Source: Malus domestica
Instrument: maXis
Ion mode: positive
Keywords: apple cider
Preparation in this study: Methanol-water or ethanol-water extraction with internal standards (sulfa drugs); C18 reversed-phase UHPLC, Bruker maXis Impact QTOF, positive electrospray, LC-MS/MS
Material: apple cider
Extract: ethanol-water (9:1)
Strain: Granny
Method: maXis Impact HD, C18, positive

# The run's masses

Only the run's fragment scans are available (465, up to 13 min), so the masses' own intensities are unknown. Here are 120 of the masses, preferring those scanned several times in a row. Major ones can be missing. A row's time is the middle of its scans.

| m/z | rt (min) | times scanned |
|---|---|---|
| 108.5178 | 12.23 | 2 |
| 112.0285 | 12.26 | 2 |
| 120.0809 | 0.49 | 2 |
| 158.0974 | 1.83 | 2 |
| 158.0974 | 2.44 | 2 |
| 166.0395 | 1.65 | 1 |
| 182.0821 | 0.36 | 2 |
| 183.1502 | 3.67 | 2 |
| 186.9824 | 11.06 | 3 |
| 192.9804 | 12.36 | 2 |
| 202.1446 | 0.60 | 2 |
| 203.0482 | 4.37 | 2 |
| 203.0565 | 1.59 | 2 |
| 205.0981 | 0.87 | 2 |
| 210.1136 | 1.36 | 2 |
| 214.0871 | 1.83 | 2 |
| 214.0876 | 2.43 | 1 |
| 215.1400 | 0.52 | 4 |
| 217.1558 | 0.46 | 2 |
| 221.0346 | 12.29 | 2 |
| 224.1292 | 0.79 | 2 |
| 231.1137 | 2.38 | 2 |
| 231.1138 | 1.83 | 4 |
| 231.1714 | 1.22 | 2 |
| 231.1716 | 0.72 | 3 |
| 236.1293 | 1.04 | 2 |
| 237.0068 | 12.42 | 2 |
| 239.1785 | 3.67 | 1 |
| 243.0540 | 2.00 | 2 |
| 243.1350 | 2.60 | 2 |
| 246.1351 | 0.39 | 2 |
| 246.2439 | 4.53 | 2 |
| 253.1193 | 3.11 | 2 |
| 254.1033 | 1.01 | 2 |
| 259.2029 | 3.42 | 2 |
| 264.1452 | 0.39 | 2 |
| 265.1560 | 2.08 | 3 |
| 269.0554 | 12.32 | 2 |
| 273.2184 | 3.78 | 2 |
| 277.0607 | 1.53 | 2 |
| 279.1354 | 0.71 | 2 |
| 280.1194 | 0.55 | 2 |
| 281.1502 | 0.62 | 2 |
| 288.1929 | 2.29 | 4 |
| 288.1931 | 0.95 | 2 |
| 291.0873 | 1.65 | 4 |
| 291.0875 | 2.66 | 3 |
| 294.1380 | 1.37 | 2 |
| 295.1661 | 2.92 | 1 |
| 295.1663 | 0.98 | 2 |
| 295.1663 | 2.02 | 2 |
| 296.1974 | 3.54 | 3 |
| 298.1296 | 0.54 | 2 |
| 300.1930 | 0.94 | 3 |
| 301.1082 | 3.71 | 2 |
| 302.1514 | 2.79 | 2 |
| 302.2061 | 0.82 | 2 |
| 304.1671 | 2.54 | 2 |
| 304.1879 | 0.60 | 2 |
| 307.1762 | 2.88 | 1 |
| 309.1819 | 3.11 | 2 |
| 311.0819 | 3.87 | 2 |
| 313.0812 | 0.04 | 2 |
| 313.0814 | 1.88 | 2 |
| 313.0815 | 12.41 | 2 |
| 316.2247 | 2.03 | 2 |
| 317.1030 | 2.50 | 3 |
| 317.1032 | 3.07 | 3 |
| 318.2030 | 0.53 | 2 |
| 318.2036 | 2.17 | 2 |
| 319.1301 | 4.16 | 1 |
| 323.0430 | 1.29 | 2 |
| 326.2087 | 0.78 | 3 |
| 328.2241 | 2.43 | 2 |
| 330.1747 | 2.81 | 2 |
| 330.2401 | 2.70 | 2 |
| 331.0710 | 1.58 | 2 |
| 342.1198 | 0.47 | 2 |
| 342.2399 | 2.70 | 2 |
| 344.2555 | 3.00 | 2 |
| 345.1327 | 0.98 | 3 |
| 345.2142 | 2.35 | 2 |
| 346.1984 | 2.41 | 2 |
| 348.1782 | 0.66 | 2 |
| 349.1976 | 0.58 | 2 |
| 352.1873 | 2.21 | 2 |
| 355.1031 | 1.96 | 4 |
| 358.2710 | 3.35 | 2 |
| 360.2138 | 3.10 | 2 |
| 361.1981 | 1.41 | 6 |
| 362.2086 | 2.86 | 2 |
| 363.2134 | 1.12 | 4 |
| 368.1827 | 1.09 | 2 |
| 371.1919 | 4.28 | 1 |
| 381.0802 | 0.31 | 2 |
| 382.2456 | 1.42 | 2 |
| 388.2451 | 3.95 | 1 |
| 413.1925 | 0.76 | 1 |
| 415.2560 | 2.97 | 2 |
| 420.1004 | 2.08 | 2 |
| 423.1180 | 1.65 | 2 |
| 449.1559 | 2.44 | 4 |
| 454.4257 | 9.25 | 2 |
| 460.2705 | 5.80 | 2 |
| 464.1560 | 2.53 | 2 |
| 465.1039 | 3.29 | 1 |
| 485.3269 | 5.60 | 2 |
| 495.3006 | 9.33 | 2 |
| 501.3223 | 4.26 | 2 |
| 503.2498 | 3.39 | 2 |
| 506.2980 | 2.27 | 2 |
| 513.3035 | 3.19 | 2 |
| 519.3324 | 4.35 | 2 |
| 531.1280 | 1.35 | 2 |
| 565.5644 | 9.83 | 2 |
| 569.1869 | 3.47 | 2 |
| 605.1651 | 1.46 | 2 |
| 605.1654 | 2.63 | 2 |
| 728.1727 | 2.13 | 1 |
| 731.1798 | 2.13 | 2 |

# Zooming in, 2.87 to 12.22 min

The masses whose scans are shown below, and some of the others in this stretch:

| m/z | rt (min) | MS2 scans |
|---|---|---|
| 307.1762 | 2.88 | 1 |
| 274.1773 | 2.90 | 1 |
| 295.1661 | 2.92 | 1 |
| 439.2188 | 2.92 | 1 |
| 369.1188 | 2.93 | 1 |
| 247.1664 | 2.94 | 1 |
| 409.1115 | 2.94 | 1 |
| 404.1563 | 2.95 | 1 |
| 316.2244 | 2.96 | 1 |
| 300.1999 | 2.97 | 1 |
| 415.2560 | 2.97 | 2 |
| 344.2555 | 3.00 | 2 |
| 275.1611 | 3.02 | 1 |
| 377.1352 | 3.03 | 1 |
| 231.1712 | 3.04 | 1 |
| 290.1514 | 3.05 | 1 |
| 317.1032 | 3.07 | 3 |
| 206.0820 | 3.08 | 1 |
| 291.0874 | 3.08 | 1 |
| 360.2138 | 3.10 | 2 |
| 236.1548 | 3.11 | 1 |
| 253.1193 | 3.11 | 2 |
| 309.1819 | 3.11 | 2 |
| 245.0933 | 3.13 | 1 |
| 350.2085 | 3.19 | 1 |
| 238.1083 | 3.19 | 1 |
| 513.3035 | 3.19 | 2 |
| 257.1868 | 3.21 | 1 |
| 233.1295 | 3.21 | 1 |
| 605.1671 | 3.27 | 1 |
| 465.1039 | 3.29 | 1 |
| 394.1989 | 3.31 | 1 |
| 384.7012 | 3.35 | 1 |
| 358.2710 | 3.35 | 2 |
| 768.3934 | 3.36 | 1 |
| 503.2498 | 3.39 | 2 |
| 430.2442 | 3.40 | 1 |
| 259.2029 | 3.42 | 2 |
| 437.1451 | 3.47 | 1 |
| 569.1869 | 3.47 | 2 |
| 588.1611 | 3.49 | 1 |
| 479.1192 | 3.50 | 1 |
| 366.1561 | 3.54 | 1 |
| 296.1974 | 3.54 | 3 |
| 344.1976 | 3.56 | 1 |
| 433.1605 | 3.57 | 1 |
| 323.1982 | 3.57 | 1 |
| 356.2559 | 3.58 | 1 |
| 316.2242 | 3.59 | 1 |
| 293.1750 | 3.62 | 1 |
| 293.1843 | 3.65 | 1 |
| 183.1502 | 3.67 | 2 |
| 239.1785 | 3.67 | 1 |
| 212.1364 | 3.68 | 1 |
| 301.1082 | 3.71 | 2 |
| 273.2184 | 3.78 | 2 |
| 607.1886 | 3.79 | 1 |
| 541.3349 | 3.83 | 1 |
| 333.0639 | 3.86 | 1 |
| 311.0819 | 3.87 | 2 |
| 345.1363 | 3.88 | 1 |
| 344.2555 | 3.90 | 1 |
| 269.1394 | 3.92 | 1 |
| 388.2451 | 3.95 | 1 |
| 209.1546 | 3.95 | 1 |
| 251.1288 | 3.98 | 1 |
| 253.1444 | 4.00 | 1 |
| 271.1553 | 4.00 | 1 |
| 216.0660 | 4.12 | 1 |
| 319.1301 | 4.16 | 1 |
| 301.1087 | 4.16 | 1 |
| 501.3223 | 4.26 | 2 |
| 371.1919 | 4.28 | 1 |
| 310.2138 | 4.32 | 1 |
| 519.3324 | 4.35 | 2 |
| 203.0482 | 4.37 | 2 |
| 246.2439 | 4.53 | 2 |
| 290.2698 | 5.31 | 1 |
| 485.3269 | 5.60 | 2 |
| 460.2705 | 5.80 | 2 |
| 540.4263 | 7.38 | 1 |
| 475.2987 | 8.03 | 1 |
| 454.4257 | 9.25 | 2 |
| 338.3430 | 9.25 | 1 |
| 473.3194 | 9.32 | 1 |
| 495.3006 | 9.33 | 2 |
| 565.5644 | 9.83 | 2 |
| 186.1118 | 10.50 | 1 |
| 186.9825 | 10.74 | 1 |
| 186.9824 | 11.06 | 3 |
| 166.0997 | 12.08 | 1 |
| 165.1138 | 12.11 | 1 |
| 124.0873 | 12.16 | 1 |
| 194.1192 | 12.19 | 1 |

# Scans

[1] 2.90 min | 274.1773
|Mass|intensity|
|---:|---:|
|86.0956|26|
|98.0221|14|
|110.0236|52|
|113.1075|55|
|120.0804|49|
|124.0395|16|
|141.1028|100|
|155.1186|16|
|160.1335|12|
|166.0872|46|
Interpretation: Formula candidates: C12H24N3O4+, score 0.38. Low-mass fragments fit 160.1335 C8H18NO2+, 155.1186 C8H15N2O+, 141.1028 C7H13N2O+, 124.0395 C6H6NO2+, 120.0804 C8H10N+, 113.1075 C6H13N2+, 110.0236 C5H4NO2+.

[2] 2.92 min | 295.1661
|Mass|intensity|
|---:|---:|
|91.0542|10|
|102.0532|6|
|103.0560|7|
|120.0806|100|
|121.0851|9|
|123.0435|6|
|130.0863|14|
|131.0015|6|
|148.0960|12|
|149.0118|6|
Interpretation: C15H23N2O4+; most likely C15H22N2O4 as [M+H]+. No structure assigned. (p = 0.97).
Peak formulas, by exact mass:
- 91.0542 = C7H7+
- 120.0806 = C8H10N+
- 123.0435 = C7H7O2+
- 130.0863 = C6H12NO2+
- 148.0960 = C6H14NO3+
Structure candidates for C15H22N2O4 [M+H]+, most likely first:
- CC(C)C(NC(=O)C(O)C(N)Cc1ccccc1)C(=O)O, p=19%
- something else, p=81%

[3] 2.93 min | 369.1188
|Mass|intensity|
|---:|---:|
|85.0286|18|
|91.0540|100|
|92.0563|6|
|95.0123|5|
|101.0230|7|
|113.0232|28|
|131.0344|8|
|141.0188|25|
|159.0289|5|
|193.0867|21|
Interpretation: The ion is C17H21O9+. (p = 0.98). Class: Organooxygen compounds.
Peak formulas, by exact mass:
- 85.0286 = C4H5O2+
- 91.0540 = C7H7+
- 95.0123 = C5H3O2+
- 101.0230 = C4H5O3+
- 113.0232 = C5H5O3+
- 131.0344 = C5H7O4+
- 141.0188 = C6H5O4+
- 159.0289 = C6H7O5+
- 193.0867 = C11H13O3+

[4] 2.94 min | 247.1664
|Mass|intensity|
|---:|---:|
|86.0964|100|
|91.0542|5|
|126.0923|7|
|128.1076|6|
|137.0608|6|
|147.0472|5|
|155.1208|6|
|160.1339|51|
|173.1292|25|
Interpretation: C11H23N2O4+; most likely C11H22N2O4 as [M+H]+. No structure assigned. (p = 0.96). Class: Carboxylic acids and derivatives.
Peak formulas, by exact mass:
- 86.0964 = C5H12N+
- 91.0542 = C7H7+
- 126.0923 = C7H12NO+
- 128.1076 = C7H14NO+
- 137.0608 = C8H9O2+
- 160.1339 = C8H18NO2+ (C3H5NO2 lost)
- 173.1292 = C8H17N2O2+ (C3H6O2 lost)
Structure candidates for C11H22N2O4 [M+H]+, most likely first:
- CCOC(=O)C(NC(=O)C(N)CO)C(C)CC (in silico), p=19%
- something else, p=81%

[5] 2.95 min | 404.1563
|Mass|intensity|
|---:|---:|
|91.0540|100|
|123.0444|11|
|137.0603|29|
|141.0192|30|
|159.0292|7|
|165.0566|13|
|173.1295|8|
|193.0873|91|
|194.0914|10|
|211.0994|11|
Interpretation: Ion formula probably C17H26NO10+. This ion alone may not settle the call. (p = 0.90).
Peak formulas, by exact mass:
- 91.0540 = C7H7+
- 123.0444 = C7H7O2+
- 137.0603 = C8H9O2+
- 141.0192 = C6H5O4+
- 159.0292 = C6H7O5+
- 165.0566 = C12H7N+•
- 211.0994 = C14H13NO+•

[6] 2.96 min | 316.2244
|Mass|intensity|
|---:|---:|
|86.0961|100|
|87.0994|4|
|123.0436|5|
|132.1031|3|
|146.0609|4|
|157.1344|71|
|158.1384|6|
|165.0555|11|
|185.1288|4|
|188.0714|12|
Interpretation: C15H30N3O4+; most likely C15H29N3O4 as [M+H]+. No structure assigned. (p = 0.97).
Peak formulas, by exact mass:
- 86.0961 = C5H12N+
- 123.0436 = C7H7O2+
- 157.1344 = C8H17N2O+
- 165.0555 = C9H9O3+
Structure candidates for C15H29N3O4 [M+H]+, most likely first:
- Ala-Ile-Ile, CCC(C)C(NC(=O)C(NC(=O)C(C)N)C(C)CC)C(=O)O, p=8%
- Ala-Ile-Leu, CCC(C)C(NC(=O)C(C)N)C(=O)NC(CC(C)C)C(=O)O, p=6%
- Ala-Leu-Ile, CCC(C)C(NC(=O)C(CC(C)C)NC(=O)C(C)N)C(=O)O, p=5%
- Ala-Leu-Leu, CC(C)CC(NC(=O)C(CC(C)C)NC(=O)C(C)N)C(=O)O, p=3%
- something else, p=78%

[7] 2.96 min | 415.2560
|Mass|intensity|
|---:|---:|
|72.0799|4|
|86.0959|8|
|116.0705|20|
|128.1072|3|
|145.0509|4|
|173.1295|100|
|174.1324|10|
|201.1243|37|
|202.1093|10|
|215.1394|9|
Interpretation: C19H35N4O6+; most likely C19H34N4O6 as [M+H]+. No structure assigned. (p = 1.00).
Peak formulas, by exact mass:
- 86.0959 = C5H12N+
- 116.0705 = C5H10NO2+
- 173.1295 = C8H17N2O2+
- 201.1243 = C9H17N2O3+
- 202.1093 = C12H14N2O+•
- 215.1394 = C10H19N2O3+
Structure candidates for C19H34N4O6 [M+H]+, most likely first:
- CC(C)CC(NC(=O)C(N)CO)C(=O)NC(C(=O)N1CCCC1C(=O)O)C(C)C (in silico), p=6%
- CCC(C)C(NC(=O)C(N)CO)C(=O)NC(C(=O)N1CCCC1C(=O)O)C(C)C (in silico), p=5%
- something else, p=89%

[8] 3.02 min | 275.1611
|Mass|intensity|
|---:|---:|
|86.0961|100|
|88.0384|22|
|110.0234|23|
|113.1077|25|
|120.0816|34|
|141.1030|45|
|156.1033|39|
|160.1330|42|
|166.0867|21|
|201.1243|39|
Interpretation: C12H23N2O5+; most likely C12H22N2O5 as [M+H]+. No structure assigned. (p = 0.97). Class: Carboxylic acids and derivatives.
Peak formulas, by exact mass:
- 86.0961 = C5H12N+
- 88.0384 = C3H6NO2+
- 110.0234 = C5H4NO2+
- 113.1077 = C6H13N2+
- 120.0816 = C8H10N+
- 141.1030 = C7H13N2O+
- 160.1330 = C8H18NO2+
- 166.0867 = C9H12NO2+
- 201.1243 = C9H17N2O3+ (C3H6O2 lost)
Structure candidates for C12H22N2O5 [M+H]+, most likely first:
- CCOC(=O)C(CC(C)C)NC(=O)C(N)CC(=O)O (in silico), p=21%
- something else, p=79%

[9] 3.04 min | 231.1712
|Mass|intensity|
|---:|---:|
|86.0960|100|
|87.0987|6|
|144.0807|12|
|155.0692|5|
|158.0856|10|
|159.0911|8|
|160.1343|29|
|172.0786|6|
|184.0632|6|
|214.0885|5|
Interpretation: C11H23N2O3+; most likely C11H22N2O3 as [M+H]+. No structure assigned. (p = 0.79). Class: Carboxylic acids and derivatives.
Peak formulas, by exact mass:
- 86.0960 = C5H12N+
- 160.1343 = C8H18NO2+ (C3H5NO lost)

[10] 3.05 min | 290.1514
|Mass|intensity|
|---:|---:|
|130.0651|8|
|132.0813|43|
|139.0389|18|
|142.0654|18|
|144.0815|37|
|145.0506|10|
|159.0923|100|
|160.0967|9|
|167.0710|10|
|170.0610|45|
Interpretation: Likely CC(C)(NC(=O)C(N)Cc1c[nH]c2ccccc12)C(=O)O or a close isomer (C15H19N3O3, [M+H]+). (p = 0.76). Class: Carboxylic acids and derivatives.
Peak formulas, by exact mass:
- 130.0651 = C9H8N+
- 132.0813 = C9H10N+
- 139.0389 = C7H7O3+
- 142.0654 = C10H8N+
- 144.0815 = C10H10N+
- 159.0923 = C10H11N2+
- 167.0710 = C9H11O3+
- 170.0610 = C11H8NO+
Structure candidates for C15H19N3O3 [M+H]+, most likely first:
- CC(C)(NC(=O)C(N)Cc1c[nH]c2ccccc12)C(=O)O, p=21%
- something else, p=79%

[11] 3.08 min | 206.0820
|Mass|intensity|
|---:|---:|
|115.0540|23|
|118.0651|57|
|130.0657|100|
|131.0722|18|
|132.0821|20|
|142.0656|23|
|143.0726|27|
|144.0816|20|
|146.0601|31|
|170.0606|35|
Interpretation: [M+H]+ of Indolelactic acid (C11H11NO3); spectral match. O=C(O)C(O)Cc1c[nH]c2ccccc12. (Organoheterocyclic compounds / Indoles and derivatives).
Peak formulas, by exact mass:
- 115.0540 = C9H7+ (C2H5NO3 lost)
- 118.0651 = C8H8N+ (C3H4O3 lost)
- 130.0657 = C9H8N+ indolylmethyl (quinolinium)
- 131.0722 = C9H9N+•
- 142.0656 = C10H8N+ (CH2O2 + H2O lost)
- 143.0726 = C10H9N+•
- 144.0816 = C10H10N+ (CH2O3 lost)
- 146.0601 = C9H8NO+ (C2H4O2 lost)
- 170.0606 = C11H8NO+ (2 H2O lost)

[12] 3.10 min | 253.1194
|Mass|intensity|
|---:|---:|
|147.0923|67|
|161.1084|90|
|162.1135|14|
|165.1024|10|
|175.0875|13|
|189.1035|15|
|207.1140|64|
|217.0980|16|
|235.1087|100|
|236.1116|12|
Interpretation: C12H17N2O4+; most likely C12H16N2O4 as [M+H]+. No structure assigned. (p = 1.00). Class: Diazines.
Peak formulas, by exact mass:
- 147.0923 = C9H11N2+
- 161.1084 = C10H13N2+ (C2H4O4 lost)
- 165.1024 = C9H13N2O+ (C3H4O3 lost)
- 175.0875 = C10H11N2O+ (C2H6O3 lost)
- 217.0980 = C12H13N2O2+ (2 H2O lost)
- 235.1087 = C12H15N2O3+ (H2O lost)
Structure candidates for C12H16N2O4 [M+H]+, most likely first:
- 3-ethyl-2,5-pyrazinedipropanoic acid, CCc1nc(CCC(=O)O)cnc1CCC(=O)O, p=43%
- Cc1nc(CCC(=O)O)c(C)nc1CCC(=O)O, p=11%
- O=C(O)CCCc1cnc(CCCC(=O)O)cn1 (in silico), p=3%
- something else, p=43%

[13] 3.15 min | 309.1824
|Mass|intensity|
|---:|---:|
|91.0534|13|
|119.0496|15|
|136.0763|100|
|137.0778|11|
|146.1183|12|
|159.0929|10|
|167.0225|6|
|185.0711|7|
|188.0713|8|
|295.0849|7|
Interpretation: C16H25N2O4+; most likely C16H24N2O4 as [M+H]+. No structure assigned. (p = 0.97). Class: Carboxylic acids and derivatives.
Peak formulas, by exact mass:
- 91.0534 = C7H7+
- 119.0496 = C8H7O+
- 136.0763 = C8H10NO+
- 146.1183 = C7H16NO2+

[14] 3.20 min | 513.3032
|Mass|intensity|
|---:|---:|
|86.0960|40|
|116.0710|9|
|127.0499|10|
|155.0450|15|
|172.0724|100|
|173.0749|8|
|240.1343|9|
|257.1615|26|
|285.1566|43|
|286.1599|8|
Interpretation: C23H41N6O7+; most likely C23H40N6O7 as [M+H]+. No structure assigned. (p = 0.99). Class: Polypeptides.
Peak formulas, by exact mass:
- 86.0960 = C5H12N+
- 116.0710 = C5H10NO2+
- 127.0499 = C5H7N2O2+
- 155.0450 = C6H7N2O3+
- 172.0724 = C6H10N3O3+
- 240.1343 = C11H18N3O3+
- 257.1615 = C11H21N4O3+
- 285.1566 = C12H21N4O4+

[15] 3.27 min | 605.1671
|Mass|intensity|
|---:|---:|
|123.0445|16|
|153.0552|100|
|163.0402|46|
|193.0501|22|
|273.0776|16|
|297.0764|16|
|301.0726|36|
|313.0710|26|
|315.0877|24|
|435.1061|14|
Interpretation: C32H29O12+; most likely C32H28O12 as [M+H]+. No structure assigned. (p = 0.89). Class: Flavonoids.
Peak formulas, by exact mass:
- 123.0445 = C7H7O2+
- 153.0552 = C8H9O3+
- 193.0501 = C10H9O4+
- 297.0764 = C17H13O5+
- 313.0710 = C17H13O6+
- 315.0877 = C17H15O6+
- 435.1061 = C24H19O8+

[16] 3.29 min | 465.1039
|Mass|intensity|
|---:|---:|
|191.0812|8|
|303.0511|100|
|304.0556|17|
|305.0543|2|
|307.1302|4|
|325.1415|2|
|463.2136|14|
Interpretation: The ion is C21H21O12+. (p = 1.00).
Peak formulas, by exact mass:
- 303.0511 = C15H11O7+

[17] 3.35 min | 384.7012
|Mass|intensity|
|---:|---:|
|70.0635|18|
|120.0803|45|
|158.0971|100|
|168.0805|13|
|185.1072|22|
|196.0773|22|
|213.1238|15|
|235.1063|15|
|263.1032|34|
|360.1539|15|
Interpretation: Low-mass fragments fit 158.0971 C11H12N+, 120.0803 C8H10N+.

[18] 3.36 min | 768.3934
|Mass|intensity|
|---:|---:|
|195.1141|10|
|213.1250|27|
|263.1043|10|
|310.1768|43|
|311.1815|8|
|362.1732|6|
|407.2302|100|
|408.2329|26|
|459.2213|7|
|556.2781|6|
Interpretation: C38H54N7O10+; most likely C38H53N7O10 as [M+H]+. No structure assigned. (p = 0.73).
Peak formulas, by exact mass:
- 263.1043 = C14H11N6+
- 362.1732 = C19H20N7O+
- 407.2302 = C20H31N4O5+
- 556.2781 = C28H38N5O7+

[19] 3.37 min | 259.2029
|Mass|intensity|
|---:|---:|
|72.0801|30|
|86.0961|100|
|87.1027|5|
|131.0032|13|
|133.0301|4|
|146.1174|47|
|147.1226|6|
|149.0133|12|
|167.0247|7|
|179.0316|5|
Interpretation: Low-mass fragments fit 146.1174 C7H16NO2+, 86.0961 C5H12N+.

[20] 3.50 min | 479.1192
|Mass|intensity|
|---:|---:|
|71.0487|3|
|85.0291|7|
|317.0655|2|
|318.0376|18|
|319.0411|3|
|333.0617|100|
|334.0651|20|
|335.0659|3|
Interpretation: The ion is C22H23O12+. (p = 1.00). Class: Flavonoids.
Peak formulas, by exact mass:
- 85.0291 = C4H5O2+
- 318.0376 = C15H10O8+•
- 333.0617 = C16H13O8+

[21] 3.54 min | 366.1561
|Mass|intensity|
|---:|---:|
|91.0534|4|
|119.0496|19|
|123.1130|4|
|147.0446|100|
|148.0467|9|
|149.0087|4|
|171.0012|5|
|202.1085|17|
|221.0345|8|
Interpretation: C18H24NO7+; most likely C18H23NO7 as [M+H]+. No structure assigned. (p = 0.96). Class: Cinnamic acids and derivatives.
Peak formulas, by exact mass:
- 91.0534 = C7H7+
- 119.0496 = C8H7O+
- 147.0446 = C9H7O2+
- 149.0087 = C4H5O6+
- 202.1085 = C9H16NO4+
Structure candidates for C18H23NO7 [M+H]+, most likely first:
- CC(C)(COC(=O)C=Cc1ccc(O)cc1)C(O)C(=O)NCCC(=O)O (in silico), p=13%
- something else, p=87%

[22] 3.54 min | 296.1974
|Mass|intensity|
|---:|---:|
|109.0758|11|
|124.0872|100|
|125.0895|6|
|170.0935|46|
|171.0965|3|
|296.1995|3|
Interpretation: C15H26N3O3+; most likely C15H25N3O3 as [M+H]+. No structure assigned. (p = 0.99). Class: Carboxylic acids and derivatives.
Peak formulas, by exact mass:
- 109.0758 = C6H9N2+
- 124.0872 = C6H10N3+
- 296.1995 = C15H26N3O3+ precursor
Structure candidates for C15H25N3O3 [M+H]+, most likely first:
- CCCCCCCC(=O)NC(Cc1cncn1C)C(=O)O (in silico), p=11%
- CCCCCCCC(=O)NC(Cc1cn(C)cn1)C(=O)O (in silico), p=5%
- something else, p=84%

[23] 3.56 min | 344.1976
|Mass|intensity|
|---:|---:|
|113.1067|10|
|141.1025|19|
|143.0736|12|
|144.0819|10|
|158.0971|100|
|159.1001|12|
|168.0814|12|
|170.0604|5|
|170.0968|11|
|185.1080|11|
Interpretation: C19H26N3O3+; most likely C19H25N3O3 as [M+H]+. No structure assigned. (p = 0.98).
Peak formulas, by exact mass:
- 113.1067 = C6H13N2+
- 141.1025 = C7H13N2O+
- 143.0736 = C10H9N+•
- 144.0819 = C10H10N+
- 158.0971 = C11H12N+
- 168.0814 = C12H10N+
- 170.0604 = C11H8NO+
- 170.0968 = C12H12N+
- 185.1080 = C12H13N2+
Structure candidates for C19H25N3O3 [M+H]+, most likely first:
- CC(C)CC(NC(=O)C1Cc2c([nH]c3ccccc23)C(C)N1)C(=O)O (in silico), p=8%
- CCC(C)C(NC(=O)C1Cc2c([nH]c3ccccc23)C(C)N1)C(=O)O (in silico), p=5%
- something else, p=87%

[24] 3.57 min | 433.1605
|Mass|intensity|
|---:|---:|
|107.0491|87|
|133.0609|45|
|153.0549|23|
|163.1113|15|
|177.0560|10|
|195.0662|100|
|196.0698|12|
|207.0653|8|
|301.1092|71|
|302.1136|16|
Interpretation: Low-mass fragments fit 153.0549 C8H9O3+, 107.0491 C7H7O+.

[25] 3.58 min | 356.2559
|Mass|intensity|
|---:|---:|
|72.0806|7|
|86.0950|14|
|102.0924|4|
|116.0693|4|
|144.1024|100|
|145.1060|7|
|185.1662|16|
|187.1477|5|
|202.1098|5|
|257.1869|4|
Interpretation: C18H34N3O4+; most likely C18H33N3O4 as [M+H]+. No structure assigned. (p = 0.86). Class: Carboxylic acids and derivatives.
Peak formulas, by exact mass:
- 72.0806 = C4H10N+
- 144.1024 = C7H14NO2+
- 187.1477 = C14H19+

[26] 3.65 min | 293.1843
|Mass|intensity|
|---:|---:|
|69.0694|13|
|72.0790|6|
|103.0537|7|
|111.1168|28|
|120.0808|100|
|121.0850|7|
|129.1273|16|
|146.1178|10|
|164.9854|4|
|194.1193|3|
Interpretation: Low-mass fragments fit 146.1178 C7H16NO2+, 129.1273 C8H17O+, 120.0808 C8H10N+, 111.1168 C8H15+, 103.0537 C8H7+, 69.0694 C5H9+.

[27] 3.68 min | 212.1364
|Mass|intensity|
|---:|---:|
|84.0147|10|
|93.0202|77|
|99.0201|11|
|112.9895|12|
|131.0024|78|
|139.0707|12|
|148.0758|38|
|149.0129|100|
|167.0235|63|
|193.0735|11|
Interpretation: Unassigned.

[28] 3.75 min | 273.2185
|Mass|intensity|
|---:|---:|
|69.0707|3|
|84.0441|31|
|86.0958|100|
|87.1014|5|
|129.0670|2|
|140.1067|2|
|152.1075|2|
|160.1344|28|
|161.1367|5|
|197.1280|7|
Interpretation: C14H29N2O3+; most likely C14H28N2O3 as [M+H]+. No structure assigned. (p = 0.92). Class: Carboxylic acids and derivatives. A better scan would help confirm this.
Peak formulas, by exact mass:
- 84.0441 = C4H6NO+
- 86.0958 = C5H12N+

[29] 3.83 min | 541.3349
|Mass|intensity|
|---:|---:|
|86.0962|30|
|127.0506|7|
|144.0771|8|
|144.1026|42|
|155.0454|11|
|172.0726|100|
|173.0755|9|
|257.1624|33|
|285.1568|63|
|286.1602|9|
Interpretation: Ion formula probably C25H45N6O7+. (p = 0.78).
Peak formulas, by exact mass:
- 86.0962 = C5H12N+
- 127.0506 = C5H7N2O2+
- 144.0771 = C5H10N3O2+
- 144.1026 = C7H14NO2+
- 155.0454 = C6H7N2O3+
- 172.0726 = C6H10N3O3+
- 285.1568 = C12H21N4O4+

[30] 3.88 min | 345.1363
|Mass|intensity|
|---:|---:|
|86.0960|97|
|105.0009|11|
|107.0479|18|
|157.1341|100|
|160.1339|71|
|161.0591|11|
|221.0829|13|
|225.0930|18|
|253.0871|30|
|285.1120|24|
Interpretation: Low-mass fragments fit 86.0960 C5H12N+.

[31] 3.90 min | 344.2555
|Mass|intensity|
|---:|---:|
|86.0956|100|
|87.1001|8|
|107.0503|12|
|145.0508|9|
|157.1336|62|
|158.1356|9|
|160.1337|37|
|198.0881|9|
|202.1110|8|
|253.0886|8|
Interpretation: Low-mass fragments fit 160.1337 C8H18NO2+, 157.1336 C8H17N2O+, 145.0508 C7H5N4+.

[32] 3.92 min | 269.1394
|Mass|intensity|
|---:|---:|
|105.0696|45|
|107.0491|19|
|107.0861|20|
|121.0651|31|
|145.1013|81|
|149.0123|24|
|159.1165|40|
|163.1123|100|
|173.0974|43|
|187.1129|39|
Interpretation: C14H21O5+; most likely C14H20O5 as [M+H]+. No structure assigned. (p = 0.96).
Peak formulas, by exact mass:
- 105.0696 = C8H9+
- 107.0491 = C7H7O+
- 107.0861 = C8H11+
- 121.0651 = C8H9O+
- 145.1013 = C11H13+
- 159.1165 = C12H15+
- 163.1123 = C11H15O+
- 187.1129 = C13H15O+

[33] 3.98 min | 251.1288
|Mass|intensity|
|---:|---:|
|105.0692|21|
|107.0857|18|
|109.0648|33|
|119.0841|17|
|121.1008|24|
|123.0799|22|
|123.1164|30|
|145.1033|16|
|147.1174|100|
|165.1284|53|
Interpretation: The ion is C14H19O4+. This ion alone may not settle the call. (p = 0.97).
Peak formulas, by exact mass:
- 105.0692 = C8H9+
- 107.0857 = C8H11+
- 109.0648 = C7H9O+
- 121.1008 = C9H13+
- 123.0799 = C8H11O+
- 123.1164 = C9H15+
- 147.1174 = C11H15+
- 165.1284 = C11H17O+ (C3H2O3 lost)

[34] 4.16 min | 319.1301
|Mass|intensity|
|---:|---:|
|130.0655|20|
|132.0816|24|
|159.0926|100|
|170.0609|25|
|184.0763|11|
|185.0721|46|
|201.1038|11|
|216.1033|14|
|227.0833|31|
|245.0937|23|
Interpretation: C16H19N2O5+; most likely C16H18N2O5 as [M+H]+. No structure assigned. (p = 0.99). Class: Carboxylic acids and derivatives.
Peak formulas, by exact mass:
- 130.0655 = C9H8N+
- 132.0816 = C9H10N+
- 159.0926 = C10H11N2+
- 170.0609 = C11H8NO+
- 184.0763 = C12H10NO+
Structure candidates for C16H18N2O5 [M+H]+, most likely first:
- CCOC(=O)C(Cc1c[nH]c2ccccc12)NC(=O)CC(=O)O (in silico), p=19%
- something else, p=81%

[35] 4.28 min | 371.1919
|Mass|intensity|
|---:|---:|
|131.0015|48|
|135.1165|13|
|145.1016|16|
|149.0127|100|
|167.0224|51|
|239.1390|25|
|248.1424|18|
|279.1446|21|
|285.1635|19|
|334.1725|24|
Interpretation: Low-mass fragments fit 145.1016 C11H13+, 135.1165 C10H15+.

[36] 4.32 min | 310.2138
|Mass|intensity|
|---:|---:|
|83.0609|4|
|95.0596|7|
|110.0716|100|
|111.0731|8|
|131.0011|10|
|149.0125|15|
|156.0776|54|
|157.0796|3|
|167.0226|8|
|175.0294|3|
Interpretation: [M+H]+ of C10:0 N-Acyl Histidine (C16H27N3O3); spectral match. CCCCCCCCCC(=O)NC(Cc1c[nH]cn1)C(=O)O The isomer His-C10:0 (CCCCCCCCCC(=O)NC(Cc1ncc[nH]1)C(=O)O) fits about as well.
Peak formulas, by exact mass:
- 110.0716 = C5H8N3+
- 156.0776 = C6H10N3O2+

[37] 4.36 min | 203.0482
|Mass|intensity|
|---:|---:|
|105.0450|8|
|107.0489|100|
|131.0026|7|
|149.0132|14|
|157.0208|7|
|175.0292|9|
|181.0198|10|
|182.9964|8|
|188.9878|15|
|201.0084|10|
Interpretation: Low-mass fragments fit 107.0489 C7H7O+.

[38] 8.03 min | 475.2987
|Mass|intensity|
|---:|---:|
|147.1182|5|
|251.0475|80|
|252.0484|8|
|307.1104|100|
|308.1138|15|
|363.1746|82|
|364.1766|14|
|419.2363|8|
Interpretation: C28H44O4P+; most likely C28H43O4P as [M+H]+. No structure assigned. (p = 0.90).
Peak formulas, by exact mass:
- 251.0475 = C12H12O4P+
- 307.1104 = C16H20O4P+
- 419.2363 = C24H36O4P+ (C4H8 lost)

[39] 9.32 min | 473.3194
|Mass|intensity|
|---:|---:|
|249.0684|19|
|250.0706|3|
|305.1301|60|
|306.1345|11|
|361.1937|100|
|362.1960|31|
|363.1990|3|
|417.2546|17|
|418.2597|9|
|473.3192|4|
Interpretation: C29H46O3P+; most likely C29H45O3P as [M+H]+. No structure assigned. (p = 0.94).
Peak formulas, by exact mass:
- 249.0684 = C13H14O3P+
- 305.1301 = C17H22O3P+
- 361.1937 = C21H30O3P+
- 417.2546 = C25H38O3P+ (C4H8 lost)
- 473.3192 = C29H46O3P+ precursor
Structure candidates for C29H45O3P [M+H]+, most likely first:
- CC(C)(C)c1ccc(OP(C)(=O)Oc2ccc(C(C)(C)C)cc2C(C)(C)C)c(C(C)(C)C)c1, p=25%
- bis(2,4-ditert-butylphenyl) methyl phosphite, COP(Oc1ccc(C(C)(C)C)cc1C(C)(C)C)Oc1ccc(C(C)(C)C)cc1C(C)(C)C, p=14%
- Cc1cc(C(C)(C)C)c(OP(O)Oc2ccc(C(C)(C)C)cc2C(C)(C)C)c(C(C)(C)C)c1, p=11%
- something else, p=50%

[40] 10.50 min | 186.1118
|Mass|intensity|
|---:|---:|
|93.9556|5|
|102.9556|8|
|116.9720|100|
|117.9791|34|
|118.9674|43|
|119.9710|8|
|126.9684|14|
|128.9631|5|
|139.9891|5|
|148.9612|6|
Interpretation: Reads as inorganic or metal-containing ion. (p = 0.80)

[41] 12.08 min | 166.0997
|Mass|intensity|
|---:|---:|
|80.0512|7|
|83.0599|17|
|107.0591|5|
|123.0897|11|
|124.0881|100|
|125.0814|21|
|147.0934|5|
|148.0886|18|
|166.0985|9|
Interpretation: Formula candidates: C6H17NO2P+, score 0.08. Precursor loses H2O to 148.0886, C2H2O to 124.0881.

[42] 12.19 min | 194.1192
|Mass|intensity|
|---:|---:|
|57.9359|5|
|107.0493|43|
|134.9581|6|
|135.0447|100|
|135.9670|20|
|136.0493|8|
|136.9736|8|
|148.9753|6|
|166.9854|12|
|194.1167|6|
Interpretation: The ion is C11H16NO2+. A better scan would help confirm this. (p = 0.91).
Peak formulas, by exact mass:
- 107.0493 = C7H7O+ (C4H9NO lost)
- 135.0447 = C8H7O2+ (C3H9N lost)
- 194.1167 = C11H16NO2+ precursor
Structure candidates, most likely first:
- (4-carboxyphenyl)methyl-trimethylazanium, C[N+](C)(C)Cc1ccc(C(=O)O)cc1 as [M]+, p=11%
- 2-phenyl-2-(trimethylazaniumyl)acetate, C[N+](C)(C)C(C(=O)[O-])c1ccccc1 as [M+H]+, p=3%
- C[N+](C)(C)CC(=O)c1ccc(O)cc1 as [M]+ (in silico), p=3%
- something else, p=83%

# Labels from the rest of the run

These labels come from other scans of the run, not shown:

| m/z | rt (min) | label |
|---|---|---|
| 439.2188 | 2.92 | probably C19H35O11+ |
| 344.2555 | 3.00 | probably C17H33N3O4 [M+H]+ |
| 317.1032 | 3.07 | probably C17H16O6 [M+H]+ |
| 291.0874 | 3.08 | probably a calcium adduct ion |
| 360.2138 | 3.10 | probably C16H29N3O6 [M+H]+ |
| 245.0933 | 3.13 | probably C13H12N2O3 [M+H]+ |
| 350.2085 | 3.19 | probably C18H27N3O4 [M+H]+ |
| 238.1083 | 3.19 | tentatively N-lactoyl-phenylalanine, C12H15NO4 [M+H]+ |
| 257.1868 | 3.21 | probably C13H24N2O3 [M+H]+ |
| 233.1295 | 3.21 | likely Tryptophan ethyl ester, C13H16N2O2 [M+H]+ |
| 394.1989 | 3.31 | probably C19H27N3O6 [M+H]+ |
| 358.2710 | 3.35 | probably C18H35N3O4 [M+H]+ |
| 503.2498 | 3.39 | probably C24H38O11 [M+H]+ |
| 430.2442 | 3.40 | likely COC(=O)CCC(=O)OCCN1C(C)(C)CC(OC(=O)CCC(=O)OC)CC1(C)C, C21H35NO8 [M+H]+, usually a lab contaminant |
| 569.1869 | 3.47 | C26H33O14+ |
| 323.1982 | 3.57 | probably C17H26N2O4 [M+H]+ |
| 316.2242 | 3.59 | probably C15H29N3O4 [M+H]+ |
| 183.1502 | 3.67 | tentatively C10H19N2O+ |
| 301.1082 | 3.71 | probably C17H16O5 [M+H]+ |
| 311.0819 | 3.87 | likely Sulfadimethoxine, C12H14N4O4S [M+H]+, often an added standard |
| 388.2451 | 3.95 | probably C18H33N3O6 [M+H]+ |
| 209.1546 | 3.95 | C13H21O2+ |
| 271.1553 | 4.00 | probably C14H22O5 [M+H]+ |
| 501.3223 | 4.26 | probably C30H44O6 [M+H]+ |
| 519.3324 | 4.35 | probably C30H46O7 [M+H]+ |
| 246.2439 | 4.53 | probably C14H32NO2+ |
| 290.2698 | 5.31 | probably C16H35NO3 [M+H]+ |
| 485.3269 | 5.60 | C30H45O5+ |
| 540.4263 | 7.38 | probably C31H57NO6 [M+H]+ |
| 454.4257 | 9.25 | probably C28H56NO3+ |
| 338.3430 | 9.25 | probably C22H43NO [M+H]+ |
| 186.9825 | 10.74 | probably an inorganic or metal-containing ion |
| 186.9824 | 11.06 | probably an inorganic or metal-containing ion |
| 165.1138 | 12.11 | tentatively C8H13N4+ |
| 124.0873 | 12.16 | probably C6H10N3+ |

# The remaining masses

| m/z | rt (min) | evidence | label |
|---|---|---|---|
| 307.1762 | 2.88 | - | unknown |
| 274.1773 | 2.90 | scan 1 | unknown |
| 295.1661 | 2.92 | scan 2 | probably C15H22N2O4 [M+H]+ |
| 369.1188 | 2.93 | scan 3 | C17H21O9+ |
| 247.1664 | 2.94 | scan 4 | probably C11H22N2O4 [M+H]+ |
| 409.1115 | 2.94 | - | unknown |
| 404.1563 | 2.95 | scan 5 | tentatively C17H26NO10+ |
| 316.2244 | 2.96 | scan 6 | probably C15H29N3O4 [M+H]+ |
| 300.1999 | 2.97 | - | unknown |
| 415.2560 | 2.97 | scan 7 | probably C19H34N4O6 [M+H]+ |
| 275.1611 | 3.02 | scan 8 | probably C12H22N2O5 [M+H]+ |
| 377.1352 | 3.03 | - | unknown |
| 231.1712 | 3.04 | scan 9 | probably C11H22N2O3 [M+H]+ |
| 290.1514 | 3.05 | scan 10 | likely CC(C)(NC(=O)C(N)Cc1c[nH]c2ccccc12)C(=O)O or an isomer, C15H19N3O3 [M+H]+ |
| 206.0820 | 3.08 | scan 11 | putatively Indolelactic acid, C11H11NO3 [M+H]+ |
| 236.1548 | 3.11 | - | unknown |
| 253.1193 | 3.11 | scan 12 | probably C12H16N2O4 [M+H]+ |
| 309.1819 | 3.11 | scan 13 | probably C16H24N2O4 [M+H]+ |
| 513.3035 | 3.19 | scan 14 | probably C23H40N6O7 [M+H]+ |
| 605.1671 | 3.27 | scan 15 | probably C32H28O12 [M+H]+ |
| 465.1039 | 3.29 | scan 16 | C21H21O12+ |
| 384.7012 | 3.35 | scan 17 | unknown |
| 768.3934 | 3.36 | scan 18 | probably C38H53N7O10 [M+H]+ |
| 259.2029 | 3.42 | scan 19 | unknown |
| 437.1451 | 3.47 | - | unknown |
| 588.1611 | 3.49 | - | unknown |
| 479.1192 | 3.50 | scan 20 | C22H23O12+ |
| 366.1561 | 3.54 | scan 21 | probably C18H23NO7 [M+H]+ |
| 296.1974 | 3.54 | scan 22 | probably C15H25N3O3 [M+H]+ |
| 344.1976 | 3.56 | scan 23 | probably C19H25N3O3 [M+H]+ |
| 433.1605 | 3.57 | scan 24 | unknown |
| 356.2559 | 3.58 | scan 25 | probably C18H33N3O4 [M+H]+ |
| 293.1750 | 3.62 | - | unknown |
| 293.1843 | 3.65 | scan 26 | unknown |
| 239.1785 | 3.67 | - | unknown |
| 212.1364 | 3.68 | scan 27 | unknown |
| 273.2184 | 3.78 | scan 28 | probably C14H28N2O3 [M+H]+ |
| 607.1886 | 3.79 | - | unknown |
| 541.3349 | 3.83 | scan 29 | tentatively C25H45N6O7+ |
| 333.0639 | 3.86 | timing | probably [M+Na]+ of the molecule that gives 311.0819 (likely Sulfadimethoxine), often an added standard |
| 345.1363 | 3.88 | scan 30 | unknown |
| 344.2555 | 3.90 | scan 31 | unknown |
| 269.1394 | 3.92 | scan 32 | probably C14H20O5 [M+H]+ |
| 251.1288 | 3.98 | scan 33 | probably C14H19O4+ |
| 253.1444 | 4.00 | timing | probably [M+H-H2O]+ of the molecule that gives 271.1553 (C14H22O5) |
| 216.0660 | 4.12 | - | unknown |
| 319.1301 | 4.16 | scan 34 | probably C16H18N2O5 [M+H]+ |
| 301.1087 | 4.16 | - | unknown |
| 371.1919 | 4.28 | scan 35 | unknown |
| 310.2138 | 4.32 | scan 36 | putatively C10:0 N-Acyl Histidine or an isomer, C16H27N3O3 [M+H]+ |
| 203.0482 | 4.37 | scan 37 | unknown |
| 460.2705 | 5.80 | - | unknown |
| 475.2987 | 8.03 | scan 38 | probably C28H43O4P [M+H]+ |
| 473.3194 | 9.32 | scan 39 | probably C29H45O3P [M+H]+ |
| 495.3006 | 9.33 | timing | probably [M+Na]+ of the molecule that gives 473.3194 (C29H45O3P) |
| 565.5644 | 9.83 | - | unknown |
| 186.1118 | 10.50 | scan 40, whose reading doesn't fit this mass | unknown |
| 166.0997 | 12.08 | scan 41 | unknown |
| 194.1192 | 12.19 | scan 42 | probably C11H16NO2+ |

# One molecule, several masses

- At 3.87 min, 2 masses probably come from one molecule, likely Sulfadimethoxine (C12H14N4O4S), often an added standard: 311.0819 [M+H]+ and 333.0639 [M+Na]+.
- At 4.00 min, 2 masses probably come from one molecule, C14H22O5: 271.1553 [M+H]+ and 253.1444 [M+H-H2O]+.
- At 9.32 min, 2 masses probably come from one molecule, C29H45O3P: 473.3194 [M+H]+ and 495.3006 [M+Na]+.